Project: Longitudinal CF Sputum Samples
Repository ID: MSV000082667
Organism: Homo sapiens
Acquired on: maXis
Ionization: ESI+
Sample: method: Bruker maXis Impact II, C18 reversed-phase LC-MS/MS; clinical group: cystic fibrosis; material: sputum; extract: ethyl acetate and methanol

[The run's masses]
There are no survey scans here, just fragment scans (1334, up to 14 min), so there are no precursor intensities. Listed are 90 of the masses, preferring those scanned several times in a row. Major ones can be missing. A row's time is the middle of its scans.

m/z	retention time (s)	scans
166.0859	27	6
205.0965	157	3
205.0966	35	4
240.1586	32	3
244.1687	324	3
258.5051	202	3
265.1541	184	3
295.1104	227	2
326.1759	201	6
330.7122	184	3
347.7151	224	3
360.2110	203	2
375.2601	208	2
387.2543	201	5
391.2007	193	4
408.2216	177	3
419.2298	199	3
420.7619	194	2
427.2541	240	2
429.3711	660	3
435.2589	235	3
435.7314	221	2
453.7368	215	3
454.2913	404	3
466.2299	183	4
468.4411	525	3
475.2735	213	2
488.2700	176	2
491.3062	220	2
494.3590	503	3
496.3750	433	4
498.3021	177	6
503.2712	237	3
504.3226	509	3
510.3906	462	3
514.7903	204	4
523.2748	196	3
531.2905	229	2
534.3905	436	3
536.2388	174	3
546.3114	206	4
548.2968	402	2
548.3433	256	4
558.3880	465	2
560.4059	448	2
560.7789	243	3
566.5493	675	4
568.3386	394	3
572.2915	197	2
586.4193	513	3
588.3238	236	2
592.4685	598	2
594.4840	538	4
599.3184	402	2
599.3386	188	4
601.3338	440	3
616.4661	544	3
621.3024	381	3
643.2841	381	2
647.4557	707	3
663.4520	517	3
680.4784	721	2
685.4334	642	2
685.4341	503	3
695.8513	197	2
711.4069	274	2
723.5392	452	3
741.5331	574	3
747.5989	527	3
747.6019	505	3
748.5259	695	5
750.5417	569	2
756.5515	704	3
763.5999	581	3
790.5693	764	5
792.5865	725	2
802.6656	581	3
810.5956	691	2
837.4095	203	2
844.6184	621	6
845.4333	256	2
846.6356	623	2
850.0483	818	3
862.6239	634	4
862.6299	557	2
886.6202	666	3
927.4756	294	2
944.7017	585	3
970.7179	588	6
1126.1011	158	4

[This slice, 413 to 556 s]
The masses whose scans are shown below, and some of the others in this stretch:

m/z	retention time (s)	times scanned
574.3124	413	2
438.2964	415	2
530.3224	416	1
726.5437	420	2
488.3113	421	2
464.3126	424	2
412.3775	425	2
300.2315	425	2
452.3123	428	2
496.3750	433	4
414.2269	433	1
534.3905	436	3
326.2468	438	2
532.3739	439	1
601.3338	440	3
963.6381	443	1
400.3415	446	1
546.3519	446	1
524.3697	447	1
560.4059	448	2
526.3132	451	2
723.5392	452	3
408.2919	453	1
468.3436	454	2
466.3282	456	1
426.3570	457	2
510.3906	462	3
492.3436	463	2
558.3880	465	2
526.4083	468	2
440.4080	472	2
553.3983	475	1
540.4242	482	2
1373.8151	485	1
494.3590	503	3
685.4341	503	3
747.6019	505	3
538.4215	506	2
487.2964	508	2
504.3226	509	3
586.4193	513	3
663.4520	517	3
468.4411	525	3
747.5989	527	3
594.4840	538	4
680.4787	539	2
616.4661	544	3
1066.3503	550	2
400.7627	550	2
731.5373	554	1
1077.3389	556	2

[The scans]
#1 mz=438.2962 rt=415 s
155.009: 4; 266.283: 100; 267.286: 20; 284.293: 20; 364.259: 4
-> LPE O-16:1, C21H44NO6P, [M+H]+ (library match).
Fragment ions:
- 155.009 C3H8O5P+
- 266.283 C18H36N+ loss of C3H9O6P
- 284.293 C18H38NO+ loss of C3H7O5P
- 364.259 C18H39NO4P+ loss of C3H6O2

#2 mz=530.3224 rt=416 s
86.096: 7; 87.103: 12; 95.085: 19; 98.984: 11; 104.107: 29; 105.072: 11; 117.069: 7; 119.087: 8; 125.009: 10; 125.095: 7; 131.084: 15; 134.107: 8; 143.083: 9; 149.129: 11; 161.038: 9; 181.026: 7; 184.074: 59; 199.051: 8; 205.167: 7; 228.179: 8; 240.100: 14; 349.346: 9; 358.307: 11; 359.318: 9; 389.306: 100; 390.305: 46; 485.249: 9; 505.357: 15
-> The ion is C27H49NO7P+. Likely class: Glycerophospholipids.
Fragment ions:
- 86.096 C5H12N+
- 95.085 C7H11+
- 98.984 H4O4P+
- 104.107 C5H14NO+
- 125.095 C8H13O+
- 131.084 C10H11+
- 181.026 C5H10O5P+
- 199.051 C9H12O3P+
- 349.346 C24H45O+ loss of C3H4NO6P
- 389.306 C25H41O3+ loss of C2H8NO4P

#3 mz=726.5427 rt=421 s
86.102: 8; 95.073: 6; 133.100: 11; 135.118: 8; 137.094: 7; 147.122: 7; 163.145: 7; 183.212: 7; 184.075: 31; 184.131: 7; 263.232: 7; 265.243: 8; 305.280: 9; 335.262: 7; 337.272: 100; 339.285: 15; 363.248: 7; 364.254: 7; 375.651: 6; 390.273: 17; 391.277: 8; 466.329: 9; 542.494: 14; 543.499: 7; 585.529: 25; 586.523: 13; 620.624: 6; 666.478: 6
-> The ion is C41H77NO7P+. Likely class: Glycerophospholipids.
Fragment ions:
- 133.100 C10H13+
- 184.075 C12H10NO+
- 337.272 C21H37O3+
- 466.329 C23H49NO6P+
- 542.494 C36H64NO2+ loss of C5H13O5P

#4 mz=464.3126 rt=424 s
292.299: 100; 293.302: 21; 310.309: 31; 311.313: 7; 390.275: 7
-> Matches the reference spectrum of LPE O-18:2: C23H46NO6P, ion [M+H]+.
Fragment ions:
- 292.299 C20H38N+ loss of C3H9O6P
- 310.309 C20H40NO+ loss of C3H7O5P
- 390.275 C20H41NO4P+ loss of C3H6O2

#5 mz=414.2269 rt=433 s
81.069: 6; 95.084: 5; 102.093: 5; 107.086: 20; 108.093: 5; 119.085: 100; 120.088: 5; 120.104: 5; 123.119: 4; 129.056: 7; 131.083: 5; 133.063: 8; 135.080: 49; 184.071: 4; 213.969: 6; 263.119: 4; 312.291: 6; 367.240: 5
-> The ion is C24H32NO5+.
Fragment ions:
- 81.069 C6H9+
- 107.086 C8H11+
- 119.085 C9H11+
- 135.080 C9H11O+

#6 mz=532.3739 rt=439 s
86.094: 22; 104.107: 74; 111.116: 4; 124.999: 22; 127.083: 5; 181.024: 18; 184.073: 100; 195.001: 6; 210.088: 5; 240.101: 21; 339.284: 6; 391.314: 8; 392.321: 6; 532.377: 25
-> The ion is C28H55NO6P+. Likely class: Glycerophospholipids.
Fragment ions:
- 104.107 C5H14NO+
- 111.116 C8H15+
- 124.999 C2H6O4P+
- 184.073 C5H15NO4P+
- 210.088 C7H17NO4P+
- 532.377 C28H55NO6P+ precursor

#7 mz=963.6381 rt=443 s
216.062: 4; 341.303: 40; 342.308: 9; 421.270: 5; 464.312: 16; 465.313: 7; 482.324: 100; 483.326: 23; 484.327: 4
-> The ion is C46H97N2O14P2+.
Fragment ions:
- 216.062 C5H15NO6P+
- 341.303 C21H41O3+
- 464.312 C23H47NO6P+

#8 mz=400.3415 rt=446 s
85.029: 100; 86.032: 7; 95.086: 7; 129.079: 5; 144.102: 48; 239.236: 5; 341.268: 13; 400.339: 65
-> Lipid: CAR 16:0 (C23H45NO4, [M+H]+).
Fragment ions:
- 85.029 C4H5O2+
- 95.086 C7H11+
- 144.102 C7H14NO2+
- 239.236 C16H31O+ loss of C7H15NO3
- 341.268 C20H37O4+ loss of C3H9N
- 400.339 C23H46NO4+ precursor

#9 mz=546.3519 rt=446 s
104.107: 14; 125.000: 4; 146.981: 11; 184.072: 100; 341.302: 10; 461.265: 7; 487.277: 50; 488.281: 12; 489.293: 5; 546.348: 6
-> The ion is C26H54NNaO7P+.
Fragment ions:
- 104.107 C5H14NO+
- 146.981 C2H5NaO4P+
- 487.277 C23H45NaO7P+ loss of C3H9N
- 489.293 C23H47NaO7P+ loss of C3H7N
- 546.348 C26H54NNaO7P+ precursor

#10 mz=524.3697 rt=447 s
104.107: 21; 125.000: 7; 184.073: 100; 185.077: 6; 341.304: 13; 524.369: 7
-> LPC 18:0, C26H54NO7P, [M+H]+; lysophosphatidylcholine by its class-specific fragments. Branching and the place of the chain on the backbone are not determined.
Fragment ions:
- 104.107 C5H14NO+
- 125.000 C2H6O4P+
- 184.073 C5H15NO4P+
- 341.304 C21H41O3+ loss of C5H14NO4P
- 524.369 C26H55NO7P+ precursor

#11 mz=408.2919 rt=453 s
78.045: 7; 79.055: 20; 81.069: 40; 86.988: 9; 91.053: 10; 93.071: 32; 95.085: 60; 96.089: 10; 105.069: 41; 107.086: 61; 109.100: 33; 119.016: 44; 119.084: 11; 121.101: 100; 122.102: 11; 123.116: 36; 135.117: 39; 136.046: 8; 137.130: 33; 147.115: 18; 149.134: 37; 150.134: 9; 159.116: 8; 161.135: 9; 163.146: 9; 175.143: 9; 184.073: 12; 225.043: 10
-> The ion is C24H42NO2S+.
Fragment ions:
- 79.055 C6H7+
- 81.069 C6H9+
- 93.071 C7H9+
- 95.085 C7H11+
- 105.069 C8H9+
- 107.086 C8H11+
- 109.100 C8H13+
- 119.016 C4H7O2S+
- 121.101 C9H13+
- 123.116 C9H15+
- 135.117 C10H15+
- 159.116 C12H15+
- 161.135 C9H21S+

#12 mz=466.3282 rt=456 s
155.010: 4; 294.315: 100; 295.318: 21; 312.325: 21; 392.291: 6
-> C23H49NO6P+; most likely C23H48NO6P as [M+H]+. No structure assigned. Likely class: Glycerophospholipids.
Chance of each structure for C23H48NO6P [M+H]+:
- CCCCCCCCC=CCCCCCCCCNCCOP(=O)(O)OCC(O)CO (in silico): 0.09
- none of these: 0.91
Fragment ions:
- 155.010 C3H8O5P+
- 294.315 C20H40N+ loss of C3H9O6P
- 312.325 C20H42NO+ loss of C3H7O5P
- 392.291 C20H43NO4P+ loss of C3H6O2

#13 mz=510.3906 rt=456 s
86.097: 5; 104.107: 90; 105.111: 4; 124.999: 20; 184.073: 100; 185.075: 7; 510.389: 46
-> [M+H]+ of LPC O-18:0, C26H56NO6P; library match, given at the level the spectrum supports. The spectrum gives chain length, not branching or attachment site.
Fragment ions:
- 86.097 C5H12N+
- 104.107 C5H14NO+
- 124.999 C2H6O4P+
- 184.073 C5H15NO4P+
- 510.389 C26H57NO6P+ precursor

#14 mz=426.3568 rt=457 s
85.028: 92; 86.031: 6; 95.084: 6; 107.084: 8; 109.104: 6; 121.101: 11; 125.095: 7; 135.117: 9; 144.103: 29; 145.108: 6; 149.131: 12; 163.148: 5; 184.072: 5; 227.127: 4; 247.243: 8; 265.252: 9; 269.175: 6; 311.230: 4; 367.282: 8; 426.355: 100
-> Level 3: CAR 18:1 | C25H47NO4 | [M+H]+.
Fragment ions:
- 85.028 C4H5O2+
- 107.084 C8H11+
- 121.101 C9H13+
- 125.095 C8H13O+
- 135.117 C10H15+
- 163.148 C12H19+
- 227.127 C12H19O4+ loss of C13H29N
- 265.252 C18H33O+ loss of C7H15NO3
- 269.175 C15H25O4+ loss of C10H23N
- 426.355 C25H48NO4+ precursor

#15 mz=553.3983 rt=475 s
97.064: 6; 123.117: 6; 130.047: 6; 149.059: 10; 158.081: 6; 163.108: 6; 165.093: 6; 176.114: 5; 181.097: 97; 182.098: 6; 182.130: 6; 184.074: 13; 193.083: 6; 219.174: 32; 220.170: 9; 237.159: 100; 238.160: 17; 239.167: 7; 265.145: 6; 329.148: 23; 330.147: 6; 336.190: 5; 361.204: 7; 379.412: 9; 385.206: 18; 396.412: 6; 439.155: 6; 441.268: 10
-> C34H52N2O4, [M+H]+: Antioxidant 1024 or an isomer (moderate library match). CC(C)(C)c1cc(CCC(=O)NNC(=O)CCc2cc(C(C)(C)C)c(O)c(C(C)(C)C)c2)cc(C(C)(C)C)c1O.
Fragment ions:
- 149.059 C9H9O2+
- 181.097 C9H13N2O2+
- 219.174 C15H23O+
- 237.159 C13H21N2O2+
- 329.148 C18H21N2O4+

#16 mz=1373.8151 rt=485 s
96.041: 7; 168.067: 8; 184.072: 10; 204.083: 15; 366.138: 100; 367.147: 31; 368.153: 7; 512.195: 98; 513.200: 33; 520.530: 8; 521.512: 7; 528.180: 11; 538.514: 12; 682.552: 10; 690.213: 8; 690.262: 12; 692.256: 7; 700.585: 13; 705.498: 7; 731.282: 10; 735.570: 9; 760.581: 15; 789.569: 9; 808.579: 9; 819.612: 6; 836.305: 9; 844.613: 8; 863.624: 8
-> Tentative composition C66H121N2O27+.
Fragment ions:
- 366.138 C14H24NO10+
- 367.147 C29H19+
- 512.195 C20H34NO14+
- 863.624 C50H87O11+

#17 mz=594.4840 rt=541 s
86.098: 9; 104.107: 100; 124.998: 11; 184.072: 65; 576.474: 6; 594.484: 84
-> C32H69NO6P+; most likely C32H68NO6P as [M+H]+. No structure assigned. Likely class: Glycerophospholipids.
Fragment ions:
- 104.107 C5H14NO+
- 184.072 C5H15NO4P+
- 576.474 C32H67NO5P+ loss of H2O
- 594.484 C32H69NO6P+ precursor

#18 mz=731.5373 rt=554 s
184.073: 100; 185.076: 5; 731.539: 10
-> Tentatively the lipid PC 32:2 (C40H76NO8P, [M+H]+). What was isolated is the M+1 isotope of that ion.

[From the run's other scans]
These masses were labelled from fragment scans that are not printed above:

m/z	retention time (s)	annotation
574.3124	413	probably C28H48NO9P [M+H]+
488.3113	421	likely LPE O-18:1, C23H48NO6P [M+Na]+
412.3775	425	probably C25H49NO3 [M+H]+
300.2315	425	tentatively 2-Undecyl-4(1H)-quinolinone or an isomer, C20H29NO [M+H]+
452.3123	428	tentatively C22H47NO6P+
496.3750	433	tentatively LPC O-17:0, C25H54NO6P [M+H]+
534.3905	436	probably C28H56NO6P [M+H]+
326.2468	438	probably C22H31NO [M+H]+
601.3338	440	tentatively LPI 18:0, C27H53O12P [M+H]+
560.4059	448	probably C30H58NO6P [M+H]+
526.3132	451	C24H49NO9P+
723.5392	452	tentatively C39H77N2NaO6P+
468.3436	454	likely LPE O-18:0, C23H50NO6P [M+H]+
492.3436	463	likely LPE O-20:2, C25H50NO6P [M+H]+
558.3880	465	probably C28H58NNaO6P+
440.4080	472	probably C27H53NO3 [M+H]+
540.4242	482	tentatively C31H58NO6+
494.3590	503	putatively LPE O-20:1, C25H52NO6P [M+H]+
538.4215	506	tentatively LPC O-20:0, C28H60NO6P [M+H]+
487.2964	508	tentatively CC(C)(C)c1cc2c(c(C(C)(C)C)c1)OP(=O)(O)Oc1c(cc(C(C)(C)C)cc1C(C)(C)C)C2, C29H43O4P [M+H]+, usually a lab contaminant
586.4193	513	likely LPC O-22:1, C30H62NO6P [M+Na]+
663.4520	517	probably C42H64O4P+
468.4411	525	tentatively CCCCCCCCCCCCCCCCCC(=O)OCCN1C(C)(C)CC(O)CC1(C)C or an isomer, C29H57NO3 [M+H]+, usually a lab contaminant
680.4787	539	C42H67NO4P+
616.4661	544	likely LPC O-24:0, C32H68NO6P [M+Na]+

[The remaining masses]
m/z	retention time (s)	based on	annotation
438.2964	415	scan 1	putatively LPE O-16:1, C21H44NO6P [M+H]+
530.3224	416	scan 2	C27H49NO7P+
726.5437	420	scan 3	C41H77NO7P+
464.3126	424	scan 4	putatively LPE O-18:2, C23H46NO6P [M+H]+
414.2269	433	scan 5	C24H32NO5+
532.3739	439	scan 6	C28H55NO6P+
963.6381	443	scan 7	C46H97N2O14P2+
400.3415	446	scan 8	CAR 16:0, C23H45NO4 [M+H]+
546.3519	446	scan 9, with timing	probably [M+Na]+ of the molecule that gives 524.3697 (LPC 18:0)
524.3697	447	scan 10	LPC 18:0, C26H54NO7P [M+H]+
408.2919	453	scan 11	C24H42NO2S+
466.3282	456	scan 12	probably C23H48NO6P [M+H]+
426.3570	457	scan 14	CAR 18:1, C25H47NO4 [M+H]+
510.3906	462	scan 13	putatively LPC O-18:0, C26H56NO6P [M+H]+
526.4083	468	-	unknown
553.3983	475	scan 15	tentatively Antioxidant 1024 or an isomer, C34H52N2O4 [M+H]+, usually a lab contaminant
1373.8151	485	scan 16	tentatively C66H121N2O27+
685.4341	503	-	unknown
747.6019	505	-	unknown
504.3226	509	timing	probably [M+NH4]+ of the molecule that gives 487.2964 (C29H43O4P), usually a lab contaminant
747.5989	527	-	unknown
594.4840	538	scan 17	probably C32H68NO6P [M+H]+
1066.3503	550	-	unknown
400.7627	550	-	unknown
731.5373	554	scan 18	perhaps an isotope peak of C40H77NO8P+
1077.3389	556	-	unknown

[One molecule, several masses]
- At 447 s, 2 masses probably come from one molecule, LPC 18:0 (C26H54NO7P): 524.3697 [M+H]+ and 546.3519 [M+Na]+.
- At 508 s, 2 masses probably come from one molecule, tentatively CC(C)(C)c1cc2c(c(C(C)(C)C)c1)OP(=O)(O)Oc1c(cc(C(C)(C)C)cc1C(C)(C)C)C2 (C29H43O4P), usually a lab contaminant: 487.2964 [M+H]+ and 504.3226 [M+NH4]+.